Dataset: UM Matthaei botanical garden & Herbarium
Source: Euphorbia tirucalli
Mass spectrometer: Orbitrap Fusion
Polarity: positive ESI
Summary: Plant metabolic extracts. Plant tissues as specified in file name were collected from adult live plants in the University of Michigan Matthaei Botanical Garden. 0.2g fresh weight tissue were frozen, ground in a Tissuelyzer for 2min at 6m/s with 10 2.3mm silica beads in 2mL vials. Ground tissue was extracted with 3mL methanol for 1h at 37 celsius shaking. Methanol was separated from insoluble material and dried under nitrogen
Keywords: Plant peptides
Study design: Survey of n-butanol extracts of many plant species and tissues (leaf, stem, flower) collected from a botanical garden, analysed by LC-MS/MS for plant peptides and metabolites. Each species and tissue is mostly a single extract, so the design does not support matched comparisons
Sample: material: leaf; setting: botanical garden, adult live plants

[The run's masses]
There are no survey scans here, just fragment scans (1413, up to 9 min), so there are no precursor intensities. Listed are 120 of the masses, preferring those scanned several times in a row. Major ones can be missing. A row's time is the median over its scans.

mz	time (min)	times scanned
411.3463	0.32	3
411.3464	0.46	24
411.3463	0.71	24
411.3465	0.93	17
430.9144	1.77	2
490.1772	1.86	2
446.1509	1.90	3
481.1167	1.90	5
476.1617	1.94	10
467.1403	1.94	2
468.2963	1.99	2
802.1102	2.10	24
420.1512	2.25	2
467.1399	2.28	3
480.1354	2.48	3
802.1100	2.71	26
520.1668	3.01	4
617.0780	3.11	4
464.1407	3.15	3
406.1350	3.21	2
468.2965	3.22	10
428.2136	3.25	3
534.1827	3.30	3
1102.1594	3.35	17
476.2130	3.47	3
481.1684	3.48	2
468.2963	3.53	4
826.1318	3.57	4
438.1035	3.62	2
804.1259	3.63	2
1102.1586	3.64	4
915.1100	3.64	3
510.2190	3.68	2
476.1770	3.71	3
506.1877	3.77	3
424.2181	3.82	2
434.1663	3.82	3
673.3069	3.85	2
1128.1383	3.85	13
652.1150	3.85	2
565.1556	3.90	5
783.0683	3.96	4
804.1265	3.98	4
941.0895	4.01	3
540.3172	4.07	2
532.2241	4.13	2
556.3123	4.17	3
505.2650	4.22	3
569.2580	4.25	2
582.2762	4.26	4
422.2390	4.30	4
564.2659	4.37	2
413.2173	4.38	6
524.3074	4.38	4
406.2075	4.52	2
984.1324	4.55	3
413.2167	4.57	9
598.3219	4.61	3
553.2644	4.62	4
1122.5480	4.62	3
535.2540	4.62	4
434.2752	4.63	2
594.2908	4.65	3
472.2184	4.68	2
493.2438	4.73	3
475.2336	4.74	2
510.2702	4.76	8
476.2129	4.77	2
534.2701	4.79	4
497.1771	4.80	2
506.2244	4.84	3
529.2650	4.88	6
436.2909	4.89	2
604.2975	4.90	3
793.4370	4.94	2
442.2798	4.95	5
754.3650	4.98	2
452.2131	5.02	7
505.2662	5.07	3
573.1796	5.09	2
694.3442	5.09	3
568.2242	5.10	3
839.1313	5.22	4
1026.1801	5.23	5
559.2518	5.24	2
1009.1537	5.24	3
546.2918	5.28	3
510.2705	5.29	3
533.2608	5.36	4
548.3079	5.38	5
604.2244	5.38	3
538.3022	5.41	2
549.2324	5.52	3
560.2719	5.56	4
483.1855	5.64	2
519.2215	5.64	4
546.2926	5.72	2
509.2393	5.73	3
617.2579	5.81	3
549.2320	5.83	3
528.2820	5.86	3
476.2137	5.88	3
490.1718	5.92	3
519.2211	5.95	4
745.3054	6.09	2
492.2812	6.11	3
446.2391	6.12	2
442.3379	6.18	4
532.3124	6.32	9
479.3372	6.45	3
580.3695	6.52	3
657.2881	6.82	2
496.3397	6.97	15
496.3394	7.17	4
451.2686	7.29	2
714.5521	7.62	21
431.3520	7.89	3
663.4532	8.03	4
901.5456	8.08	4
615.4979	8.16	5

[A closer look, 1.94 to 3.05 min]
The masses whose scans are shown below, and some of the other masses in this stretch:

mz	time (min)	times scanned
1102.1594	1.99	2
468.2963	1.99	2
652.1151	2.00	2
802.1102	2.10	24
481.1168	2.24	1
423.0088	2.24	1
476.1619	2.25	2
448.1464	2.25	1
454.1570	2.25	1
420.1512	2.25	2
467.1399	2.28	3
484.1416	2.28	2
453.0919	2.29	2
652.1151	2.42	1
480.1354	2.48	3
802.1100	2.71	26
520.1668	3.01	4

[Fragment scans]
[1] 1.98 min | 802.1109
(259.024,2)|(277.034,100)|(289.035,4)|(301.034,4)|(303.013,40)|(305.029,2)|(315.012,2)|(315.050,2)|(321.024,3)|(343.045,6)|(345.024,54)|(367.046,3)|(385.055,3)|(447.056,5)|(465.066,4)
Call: C34H28NO22+; most likely C34H24O22 as [M+NH4]+. No structure assigned. Estimated probability 0.99. Likely class: Tannins.
Ranked candidates for C34H24O22 [M+NH4]+: Pedunculagin, O=C1OCC2OC(O)C3OC(=O)c4cc(O)c(O)c(O)c4-c4c(cc(O)c(O)c4O)C(=O)OC3C2OC(=O)c2cc(O)c(O)c(O)c2-c2c1cc(O)c(O)c2O, p=0.53; Casuariin, O=C1OCC(O)C(C2OC(=O)c3cc(O)c(O)c(O)c3-c3c(O)c(O)c(O)c4c3C(=O)OC2C4O)OC(=O)c2cc(O)c(O)c(O)c2-c2c1cc(O)c(O)c2O, p=0.08; not listed, p=0.39
Annotated peaks: 447.056: C20H15O12+; 345.024: C16H9O9+; 343.045: C17H11O8+; 289.035: C14H9O7+; 277.034: C13H9O7+

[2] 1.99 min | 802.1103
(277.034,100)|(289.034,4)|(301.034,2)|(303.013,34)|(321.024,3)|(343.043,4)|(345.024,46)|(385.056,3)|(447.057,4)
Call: C34H28NO22+; most likely C34H24O22 as [M+NH4]+. No structure assigned. Estimated probability 0.99. Likely class: Tannins.
Ranked candidates for C34H24O22 [M+NH4]+: Pedunculagin, O=C1OCC2OC(O)C3OC(=O)c4cc(O)c(O)c(O)c4-c4c(cc(O)c(O)c4O)C(=O)OC3C2OC(=O)c2cc(O)c(O)c(O)c2-c2c1cc(O)c(O)c2O, p=0.53; Casuariin, O=C1OCC(O)C(C2OC(=O)c3cc(O)c(O)c(O)c3-c3c(O)c(O)c(O)c4c3C(=O)OC2C4O)OC(=O)c2cc(O)c(O)c(O)c2-c2c1cc(O)c(O)c2O, p=0.08; not listed, p=0.39
Annotated peaks: 345.024: C16H9O9+; 277.034: C13H9O7+

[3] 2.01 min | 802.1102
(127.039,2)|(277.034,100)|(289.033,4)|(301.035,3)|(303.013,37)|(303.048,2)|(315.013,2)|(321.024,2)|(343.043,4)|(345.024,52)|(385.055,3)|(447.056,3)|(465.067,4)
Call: C34H28NO22+; most likely C34H24O22 as [M+NH4]+. No structure assigned. Estimated probability 0.99. Likely class: Tannins.
Ranked candidates for C34H24O22 [M+NH4]+: Pedunculagin, O=C1OCC2OC(O)C3OC(=O)c4cc(O)c(O)c(O)c4-c4c(cc(O)c(O)c4O)C(=O)OC3C2OC(=O)c2cc(O)c(O)c(O)c2-c2c1cc(O)c(O)c2O, p=0.53; Casuariin, O=C1OCC(O)C(C2OC(=O)c3cc(O)c(O)c(O)c3-c3c(O)c(O)c(O)c4c3C(=O)OC2C4O)OC(=O)c2cc(O)c(O)c(O)c2-c2c1cc(O)c(O)c2O, p=0.08; not listed, p=0.39
Annotated peaks: 345.024: C16H9O9+; 277.034: C13H9O7+

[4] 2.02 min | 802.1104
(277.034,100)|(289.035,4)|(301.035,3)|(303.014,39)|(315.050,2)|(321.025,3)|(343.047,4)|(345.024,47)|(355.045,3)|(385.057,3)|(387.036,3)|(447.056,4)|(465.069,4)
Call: C34H28NO22+; most likely C34H24O22 as [M+NH4]+. No structure assigned. Estimated probability 0.99. Likely class: Tannins.
Ranked candidates for C34H24O22 [M+NH4]+: Pedunculagin, O=C1OCC2OC(O)C3OC(=O)c4cc(O)c(O)c(O)c4-c4c(cc(O)c(O)c4O)C(=O)OC3C2OC(=O)c2cc(O)c(O)c(O)c2-c2c1cc(O)c(O)c2O, p=0.53; Casuariin, O=C1OCC(O)C(C2OC(=O)c3cc(O)c(O)c(O)c3-c3c(O)c(O)c(O)c4c3C(=O)OC2C4O)OC(=O)c2cc(O)c(O)c(O)c2-c2c1cc(O)c(O)c2O, p=0.08; not listed, p=0.39
Annotated peaks: 345.024: C16H9O9+; 343.047: C17H11O8+; 289.035: C14H9O7+; 277.034: C13H9O7+

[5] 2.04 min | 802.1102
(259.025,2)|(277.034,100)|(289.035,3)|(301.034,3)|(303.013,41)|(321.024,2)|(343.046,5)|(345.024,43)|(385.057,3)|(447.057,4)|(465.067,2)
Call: C34H28NO22+; most likely C34H24O22 as [M+NH4]+. No structure assigned. Estimated probability 0.99. Likely class: Tannins.
Ranked candidates for C34H24O22 [M+NH4]+: Pedunculagin, O=C1OCC2OC(O)C3OC(=O)c4cc(O)c(O)c(O)c4-c4c(cc(O)c(O)c4O)C(=O)OC3C2OC(=O)c2cc(O)c(O)c(O)c2-c2c1cc(O)c(O)c2O, p=0.53; Casuariin, O=C1OCC(O)C(C2OC(=O)c3cc(O)c(O)c(O)c3-c3c(O)c(O)c(O)c4c3C(=O)OC2C4O)OC(=O)c2cc(O)c(O)c(O)c2-c2c1cc(O)c(O)c2O, p=0.08; not listed, p=0.39
Annotated peaks: 345.024: C16H9O9+; 343.046: C17H11O8+; 277.034: C13H9O7+

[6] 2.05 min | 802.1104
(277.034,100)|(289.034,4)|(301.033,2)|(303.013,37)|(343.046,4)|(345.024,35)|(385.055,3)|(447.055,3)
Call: C34H28NO22+; most likely C34H24O22 as [M+NH4]+. No structure assigned. Estimated probability 0.99. Likely class: Tannins.
Ranked candidates for C34H24O22 [M+NH4]+: Pedunculagin, O=C1OCC2OC(O)C3OC(=O)c4cc(O)c(O)c(O)c4-c4c(cc(O)c(O)c4O)C(=O)OC3C2OC(=O)c2cc(O)c(O)c(O)c2-c2c1cc(O)c(O)c2O, p=0.53; Casuariin, O=C1OCC(O)C(C2OC(=O)c3cc(O)c(O)c(O)c3-c3c(O)c(O)c(O)c4c3C(=O)OC2C4O)OC(=O)c2cc(O)c(O)c(O)c2-c2c1cc(O)c(O)c2O, p=0.08; not listed, p=0.39
Annotated peaks: 345.024: C16H9O9+; 343.046: C17H11O8+; 277.034: C13H9O7+

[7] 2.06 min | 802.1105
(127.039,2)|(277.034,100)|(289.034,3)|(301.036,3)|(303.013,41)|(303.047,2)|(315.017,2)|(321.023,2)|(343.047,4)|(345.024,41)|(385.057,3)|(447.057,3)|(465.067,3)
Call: C34H28NO22+; most likely C34H24O22 as [M+NH4]+. No structure assigned. Estimated probability 0.99.
Ranked candidates for C34H24O22 [M+NH4]+: Pedunculagin, O=C1OCC2OC(O)C3OC(=O)c4cc(O)c(O)c(O)c4-c4c(cc(O)c(O)c4O)C(=O)OC3C2OC(=O)c2cc(O)c(O)c(O)c2-c2c1cc(O)c(O)c2O, p=0.53; Casuariin, O=C1OCC(O)C(C2OC(=O)c3cc(O)c(O)c(O)c3-c3c(O)c(O)c(O)c4c3C(=O)OC2C4O)OC(=O)c2cc(O)c(O)c(O)c2-c2c1cc(O)c(O)c2O, p=0.08; not listed, p=0.39
Annotated peaks: 345.024: C16H9O9+; 343.047: C17H11O8+; 277.034: C13H9O7+

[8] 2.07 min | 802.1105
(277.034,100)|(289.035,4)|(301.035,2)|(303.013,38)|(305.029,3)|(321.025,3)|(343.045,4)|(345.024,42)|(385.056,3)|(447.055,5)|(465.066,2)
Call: C34H28NO22+; most likely C34H24O22 as [M+NH4]+. No structure assigned. Estimated probability 0.99. Likely class: Tannins.
Ranked candidates for C34H24O22 [M+NH4]+: Pedunculagin, O=C1OCC2OC(O)C3OC(=O)c4cc(O)c(O)c(O)c4-c4c(cc(O)c(O)c4O)C(=O)OC3C2OC(=O)c2cc(O)c(O)c(O)c2-c2c1cc(O)c(O)c2O, p=0.53; Casuariin, O=C1OCC(O)C(C2OC(=O)c3cc(O)c(O)c(O)c3-c3c(O)c(O)c(O)c4c3C(=O)OC2C4O)OC(=O)c2cc(O)c(O)c(O)c2-c2c1cc(O)c(O)c2O, p=0.08; not listed, p=0.39
Annotated peaks: 345.024: C16H9O9+; 289.035: C14H9O7+; 277.034: C13H9O7+

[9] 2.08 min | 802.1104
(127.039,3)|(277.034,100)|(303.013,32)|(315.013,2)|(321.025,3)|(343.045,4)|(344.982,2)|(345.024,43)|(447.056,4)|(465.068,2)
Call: C34H28NO22+; most likely C34H24O22 as [M+NH4]+. No structure assigned. Estimated probability 0.99. Likely class: Tannins.
Ranked candidates for C34H24O22 [M+NH4]+: Pedunculagin, O=C1OCC2OC(O)C3OC(=O)c4cc(O)c(O)c(O)c4-c4c(cc(O)c(O)c4O)C(=O)OC3C2OC(=O)c2cc(O)c(O)c(O)c2-c2c1cc(O)c(O)c2O, p=0.53; Casuariin, O=C1OCC(O)C(C2OC(=O)c3cc(O)c(O)c(O)c3-c3c(O)c(O)c(O)c4c3C(=O)OC2C4O)OC(=O)c2cc(O)c(O)c(O)c2-c2c1cc(O)c(O)c2O, p=0.08; not listed, p=0.39
Annotated peaks: 447.056: C20H15O12+; 345.024: C16H9O9+; 343.045: C17H11O8+; 277.034: C13H9O7+

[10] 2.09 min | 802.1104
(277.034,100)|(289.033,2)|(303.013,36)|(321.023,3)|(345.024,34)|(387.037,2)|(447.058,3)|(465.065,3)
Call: C34H28NO22+; most likely C34H24O22 as [M+NH4]+. No structure assigned. Estimated probability 0.99. Likely class: Tannins.
Ranked candidates for C34H24O22 [M+NH4]+: Pedunculagin, O=C1OCC2OC(O)C3OC(=O)c4cc(O)c(O)c(O)c4-c4c(cc(O)c(O)c4O)C(=O)OC3C2OC(=O)c2cc(O)c(O)c(O)c2-c2c1cc(O)c(O)c2O, p=0.53; Casuariin, O=C1OCC(O)C(C2OC(=O)c3cc(O)c(O)c(O)c3-c3c(O)c(O)c(O)c4c3C(=O)OC2C4O)OC(=O)c2cc(O)c(O)c(O)c2-c2c1cc(O)c(O)c2O, p=0.08; not listed, p=0.39
Annotated peaks: 345.024: C16H9O9+; 277.034: C13H9O7+

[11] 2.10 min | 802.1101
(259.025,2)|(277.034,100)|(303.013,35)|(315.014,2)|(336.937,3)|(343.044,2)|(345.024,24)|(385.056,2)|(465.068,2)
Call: C34H28NO22+; most likely C34H24O22 as [M+NH4]+. No structure assigned. Estimated probability 0.99. Likely class: Tannins.
Ranked candidates for C34H24O22 [M+NH4]+: Pedunculagin, O=C1OCC2OC(O)C3OC(=O)c4cc(O)c(O)c(O)c4-c4c(cc(O)c(O)c4O)C(=O)OC3C2OC(=O)c2cc(O)c(O)c(O)c2-c2c1cc(O)c(O)c2O, p=0.53; Casuariin, O=C1OCC(O)C(C2OC(=O)c3cc(O)c(O)c(O)c3-c3c(O)c(O)c(O)c4c3C(=O)OC2C4O)OC(=O)c2cc(O)c(O)c(O)c2-c2c1cc(O)c(O)c2O, p=0.08; not listed, p=0.39
Annotated peaks: 345.024: C16H9O9+; 277.034: C13H9O7+

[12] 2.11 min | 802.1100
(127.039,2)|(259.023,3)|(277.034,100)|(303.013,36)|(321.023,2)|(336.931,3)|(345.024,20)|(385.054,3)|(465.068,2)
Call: C34H28NO22+; most likely C34H24O22 as [M+NH4]+. No structure assigned. Estimated probability 0.99.
Ranked candidates for C34H24O22 [M+NH4]+: Pedunculagin, O=C1OCC2OC(O)C3OC(=O)c4cc(O)c(O)c(O)c4-c4c(cc(O)c(O)c4O)C(=O)OC3C2OC(=O)c2cc(O)c(O)c(O)c2-c2c1cc(O)c(O)c2O, p=0.53; Casuariin, O=C1OCC(O)C(C2OC(=O)c3cc(O)c(O)c(O)c3-c3c(O)c(O)c(O)c4c3C(=O)OC2C4O)OC(=O)c2cc(O)c(O)c(O)c2-c2c1cc(O)c(O)c2O, p=0.08; not listed, p=0.39
Annotated peaks: 345.024: C16H9O9+; 277.034: C13H9O7+

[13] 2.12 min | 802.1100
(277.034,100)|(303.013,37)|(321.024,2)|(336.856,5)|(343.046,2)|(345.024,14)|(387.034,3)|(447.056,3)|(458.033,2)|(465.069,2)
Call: C34H28NO22+; most likely C34H24O22 as [M+NH4]+. No structure assigned. Estimated probability 0.98. Likely class: Tannins.
Ranked candidates for C34H24O22 [M+NH4]+: Pedunculagin, O=C1OCC2OC(O)C3OC(=O)c4cc(O)c(O)c(O)c4-c4c(cc(O)c(O)c4O)C(=O)OC3C2OC(=O)c2cc(O)c(O)c(O)c2-c2c1cc(O)c(O)c2O, p=0.53; Casuariin, O=C1OCC(O)C(C2OC(=O)c3cc(O)c(O)c(O)c3-c3c(O)c(O)c(O)c4c3C(=O)OC2C4O)OC(=O)c2cc(O)c(O)c(O)c2-c2c1cc(O)c(O)c2O, p=0.08; not listed, p=0.39
Annotated peaks: 345.024: C16H9O9+; 277.034: C13H9O7+

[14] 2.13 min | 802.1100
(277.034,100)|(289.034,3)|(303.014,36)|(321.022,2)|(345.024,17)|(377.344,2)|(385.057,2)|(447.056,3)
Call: C34H28NO22+; most likely C34H24O22 as [M+NH4]+. No structure assigned. Estimated probability 0.98. Likely class: Tannins.
Ranked candidates for C34H24O22 [M+NH4]+: Pedunculagin, O=C1OCC2OC(O)C3OC(=O)c4cc(O)c(O)c(O)c4-c4c(cc(O)c(O)c4O)C(=O)OC3C2OC(=O)c2cc(O)c(O)c(O)c2-c2c1cc(O)c(O)c2O, p=0.53; Casuariin, O=C1OCC(O)C(C2OC(=O)c3cc(O)c(O)c(O)c3-c3c(O)c(O)c(O)c4c3C(=O)OC2C4O)OC(=O)c2cc(O)c(O)c(O)c2-c2c1cc(O)c(O)c2O, p=0.08; not listed, p=0.39
Annotated peaks: 345.024: C16H9O9+; 277.034: C13H9O7+

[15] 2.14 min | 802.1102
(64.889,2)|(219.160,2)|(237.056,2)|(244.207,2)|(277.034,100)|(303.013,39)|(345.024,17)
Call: C34H28NO22+; most likely C34H24O22 as [M+NH4]+. No structure assigned. Estimated probability 0.98.
Ranked candidates for C34H24O22 [M+NH4]+: Pedunculagin, O=C1OCC2OC(O)C3OC(=O)c4cc(O)c(O)c(O)c4-c4c(cc(O)c(O)c4O)C(=O)OC3C2OC(=O)c2cc(O)c(O)c(O)c2-c2c1cc(O)c(O)c2O, p=0.53; Casuariin, O=C1OCC(O)C(C2OC(=O)c3cc(O)c(O)c(O)c3-c3c(O)c(O)c(O)c4c3C(=O)OC2C4O)OC(=O)c2cc(O)c(O)c(O)c2-c2c1cc(O)c(O)c2O, p=0.08; not listed, p=0.39
Annotated peaks: 345.024: C16H9O9+; 277.034: C13H9O7+

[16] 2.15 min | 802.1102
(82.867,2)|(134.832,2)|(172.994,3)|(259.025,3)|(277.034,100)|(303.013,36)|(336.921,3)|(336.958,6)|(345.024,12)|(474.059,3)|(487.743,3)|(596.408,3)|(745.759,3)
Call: C34H28NO22+; most likely C34H24O22 as [M+NH4]+. No structure assigned. Estimated probability 0.96. Likely class: Tannins.
Ranked candidates for C34H24O22 [M+NH4]+: Pedunculagin, O=C1OCC2OC(O)C3OC(=O)c4cc(O)c(O)c(O)c4-c4c(cc(O)c(O)c4O)C(=O)OC3C2OC(=O)c2cc(O)c(O)c(O)c2-c2c1cc(O)c(O)c2O, p=0.53; Casuariin, O=C1OCC(O)C(C2OC(=O)c3cc(O)c(O)c(O)c3-c3c(O)c(O)c(O)c4c3C(=O)OC2C4O)OC(=O)c2cc(O)c(O)c(O)c2-c2c1cc(O)c(O)c2O, p=0.08; not listed, p=0.39
Annotated peaks: 345.024: C16H9O9+; 277.034: C13H9O7+

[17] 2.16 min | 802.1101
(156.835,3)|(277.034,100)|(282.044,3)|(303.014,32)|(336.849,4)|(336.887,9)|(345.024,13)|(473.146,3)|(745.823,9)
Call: C34H28NO22+; most likely C34H24O22 as [M+NH4]+. No structure assigned. Estimated probability 0.96.
Ranked candidates for C34H24O22 [M+NH4]+: Pedunculagin, O=C1OCC2OC(O)C3OC(=O)c4cc(O)c(O)c(O)c4-c4c(cc(O)c(O)c4O)C(=O)OC3C2OC(=O)c2cc(O)c(O)c(O)c2-c2c1cc(O)c(O)c2O, p=0.53; Casuariin, O=C1OCC(O)C(C2OC(=O)c3cc(O)c(O)c(O)c3-c3c(O)c(O)c(O)c4c3C(=O)OC2C4O)OC(=O)c2cc(O)c(O)c(O)c2-c2c1cc(O)c(O)c2O, p=0.08; not listed, p=0.39
Annotated peaks: 345.024: C16H9O9+; 277.034: C13H9O7+

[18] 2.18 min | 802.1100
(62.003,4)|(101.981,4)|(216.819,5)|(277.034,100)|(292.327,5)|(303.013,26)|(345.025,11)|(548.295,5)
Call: C34H28NO22+; most likely C34H24O22 as [M+NH4]+. No structure assigned. Estimated probability 0.96. Likely class: Tannins.
Ranked candidates for C34H24O22 [M+NH4]+: Pedunculagin, O=C1OCC2OC(O)C3OC(=O)c4cc(O)c(O)c(O)c4-c4c(cc(O)c(O)c4O)C(=O)OC3C2OC(=O)c2cc(O)c(O)c(O)c2-c2c1cc(O)c(O)c2O, p=0.53; Casuariin, O=C1OCC(O)C(C2OC(=O)c3cc(O)c(O)c(O)c3-c3c(O)c(O)c(O)c4c3C(=O)OC2C4O)OC(=O)c2cc(O)c(O)c(O)c2-c2c1cc(O)c(O)c2O, p=0.08; not listed, p=0.39
Annotated peaks: 345.025: C16H9O9+; 277.034: C13H9O7+

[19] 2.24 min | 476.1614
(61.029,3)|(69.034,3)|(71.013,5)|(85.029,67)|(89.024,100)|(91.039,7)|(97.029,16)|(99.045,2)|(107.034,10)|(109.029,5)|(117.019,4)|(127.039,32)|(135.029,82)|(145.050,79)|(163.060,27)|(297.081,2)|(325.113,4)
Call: C16H30NO15+; most likely C16H26O15 as [M+NH4]+. No structure assigned. Estimated probability 0.96. Likely class: Saccharolipids.
Ranked candidates for C16H26O15 [M+NH4]+: O=C(O)CC(O)C(=O)OCC1OC(O)C(O)C(O)C1OC1OC(CO)C(O)C(O)C1O, p=0.11; O=C(O)CC(O)C(=O)OCC1(OC2OC(CO)C(O)C(O)C2O)OC(CO)C(O)C1O, p=0.05; O=C(O)CC(O)C(=O)OCC1OC(OC2(CO)OC(CO)C(O)C2O)C(O)C(O)C1O (in silico), p=0.04; not listed, p=0.80
Annotated peaks: 163.060: C6H11O5+; 145.050: C6H9O4+; 135.029: C4H7O5+; 109.029: C6H5O2+; 107.034: C3H7O4+; 97.029: C5H5O2+; 91.039: C3H7O3+; 89.024: C3H5O3+; 85.029: C4H5O2+; 71.013: C3H3O2+

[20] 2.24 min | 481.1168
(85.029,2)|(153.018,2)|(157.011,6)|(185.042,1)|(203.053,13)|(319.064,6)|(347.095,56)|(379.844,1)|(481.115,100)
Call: Comes out with scan 19, and together they fit one molecule, C16H26O15, as [M+NH4]+ there and [M+Na]+ here. So this ion is probably C16H26NaO15+.
Ranked candidates for C16H26O15 [M+Na]+: O=C(O)CC(O)C(=O)OCC1OC(O)C(O)C(O)C1OC1OC(CO)C(O)C(O)C1O, p=0.12; O=C(O)CC(O)C(=O)OCC1(OC2OC(CO)C(O)C(O)C2O)OC(CO)C(O)C1O, p=0.06; O=C(O)CC(OC1OC(COC2OC(CO)C(O)C(O)C2O)C(O)C(O)C1O)C(=O)O, p=0.05; not listed, p=0.77
Annotated peaks: 481.115: C16H26NaO15+ (precursor); 347.095: C12H20NaO10+; 319.064: C10H16NaO10+; 203.053: C6H12NaO6+; 157.011: C4H6NaO5+; 85.029: C4H5O2+

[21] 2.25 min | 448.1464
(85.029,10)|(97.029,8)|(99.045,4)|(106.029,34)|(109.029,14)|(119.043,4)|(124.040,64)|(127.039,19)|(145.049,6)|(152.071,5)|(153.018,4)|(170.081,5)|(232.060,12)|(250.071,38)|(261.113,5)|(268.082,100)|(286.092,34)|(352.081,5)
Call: C18H26NO12+; most likely C18H25NO12 as [M+H]+. No structure assigned. Estimated probability 0.96.
Ranked candidates for C18H25NO12 [M+H]+: O=C(OCC1OC(OC2(CO)OC(CO)C(O)C2O)C(O)C(O)C1O)c1cccnc1 (in silico), p=0.16; O=C(OCC1OC(OC2OC(CO)C(O)C(O)C2O)C(O)C(O)C1O)c1cccnc1 (in silico), p=0.05; not listed, p=0.79
Annotated peaks: 286.092: C12H16NO7+; 268.082: C12H14NO6+; 261.113: C15H17O4+; 250.071: C12H12NO5+; 232.060: C12H10NO4+; 170.081: C8H12NO3+; 152.071: C8H10NO2+; 145.049: C6H9O4+; 124.040: C6H6NO2+; 109.029: C6H5O2+; 106.029: C6H4NO+; 99.045: C5H7O2+; 97.029: C5H5O2+; 85.029: C4H5O2+

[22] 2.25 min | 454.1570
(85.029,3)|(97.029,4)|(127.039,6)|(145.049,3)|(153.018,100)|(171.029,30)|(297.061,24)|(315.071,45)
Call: Best ion formula, uncertain: C17H28NO13+. This scan alone may not settle the call. Estimated probability 0.69.
Ranked candidates for C17H24O13 [M+NH4]+: COC(=O)C1=COC(OC2OC(CO)C(O)C(O)C2O)C2C1C1OC1C2(O)C(O)O, p=0.19; not listed, p=0.81
Annotated peaks: 171.029: C7H7O5+; 153.018: C7H5O4+; 97.029: C5H5O2+

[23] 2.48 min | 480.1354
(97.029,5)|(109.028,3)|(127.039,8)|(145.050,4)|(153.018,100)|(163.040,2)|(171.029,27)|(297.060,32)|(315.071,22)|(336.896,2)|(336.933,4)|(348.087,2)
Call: Composition C18H26NO14+; not identified further. Estimated probability 0.97.
Annotated peaks: 315.071: C13H15O9+; 297.060: C13H13O8+; 171.029: C7H7O5+; 153.018: C7H5O4+; 97.029: C5H5O2+

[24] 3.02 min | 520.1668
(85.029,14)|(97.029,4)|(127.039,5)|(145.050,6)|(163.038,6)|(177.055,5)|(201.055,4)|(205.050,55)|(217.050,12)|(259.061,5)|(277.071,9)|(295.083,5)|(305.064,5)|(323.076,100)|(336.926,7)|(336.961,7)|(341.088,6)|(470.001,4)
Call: C21H30NO14+; most likely C21H26O14 as [M+NH4]+. No structure assigned. Estimated probability 0.99.
Annotated peaks: 341.088: C15H17O9+; 323.076: C15H15O8+; 295.083: C14H15O7+; 277.071: C14H13O6+; 259.061: C14H11O5+; 217.050: C12H9O4+; 205.050: C11H9O4+; 201.055: C12H9O3+; 177.055: C10H9O3+; 145.050: C6H9O4+; 85.029: C4H5O2+

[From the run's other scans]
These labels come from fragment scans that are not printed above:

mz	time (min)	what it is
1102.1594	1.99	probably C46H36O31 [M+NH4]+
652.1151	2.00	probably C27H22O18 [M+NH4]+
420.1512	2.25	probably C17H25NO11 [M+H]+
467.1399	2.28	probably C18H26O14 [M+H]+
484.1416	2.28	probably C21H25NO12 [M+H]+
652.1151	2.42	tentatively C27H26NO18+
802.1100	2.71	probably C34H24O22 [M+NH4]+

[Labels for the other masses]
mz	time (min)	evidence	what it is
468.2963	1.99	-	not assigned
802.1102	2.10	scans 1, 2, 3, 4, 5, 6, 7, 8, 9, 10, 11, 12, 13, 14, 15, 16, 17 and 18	probably C34H24O22 [M+NH4]+
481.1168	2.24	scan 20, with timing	probably [M+Na]+ of the molecule that gives 476.1619 (C16H26O15)
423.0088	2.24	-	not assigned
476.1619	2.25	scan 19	probably C16H26O15 [M+NH4]+
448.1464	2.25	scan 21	probably C18H25NO12 [M+H]+
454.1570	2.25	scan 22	tentatively C17H28NO13+
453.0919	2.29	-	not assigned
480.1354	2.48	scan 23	C18H26NO14+
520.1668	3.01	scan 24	probably C21H26O14 [M+NH4]+

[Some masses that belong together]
- At 2.25 min, 2 masses probably come from one molecule, C16H26O15: 476.1619 [M+NH4]+ and 481.1168 [M+Na]+.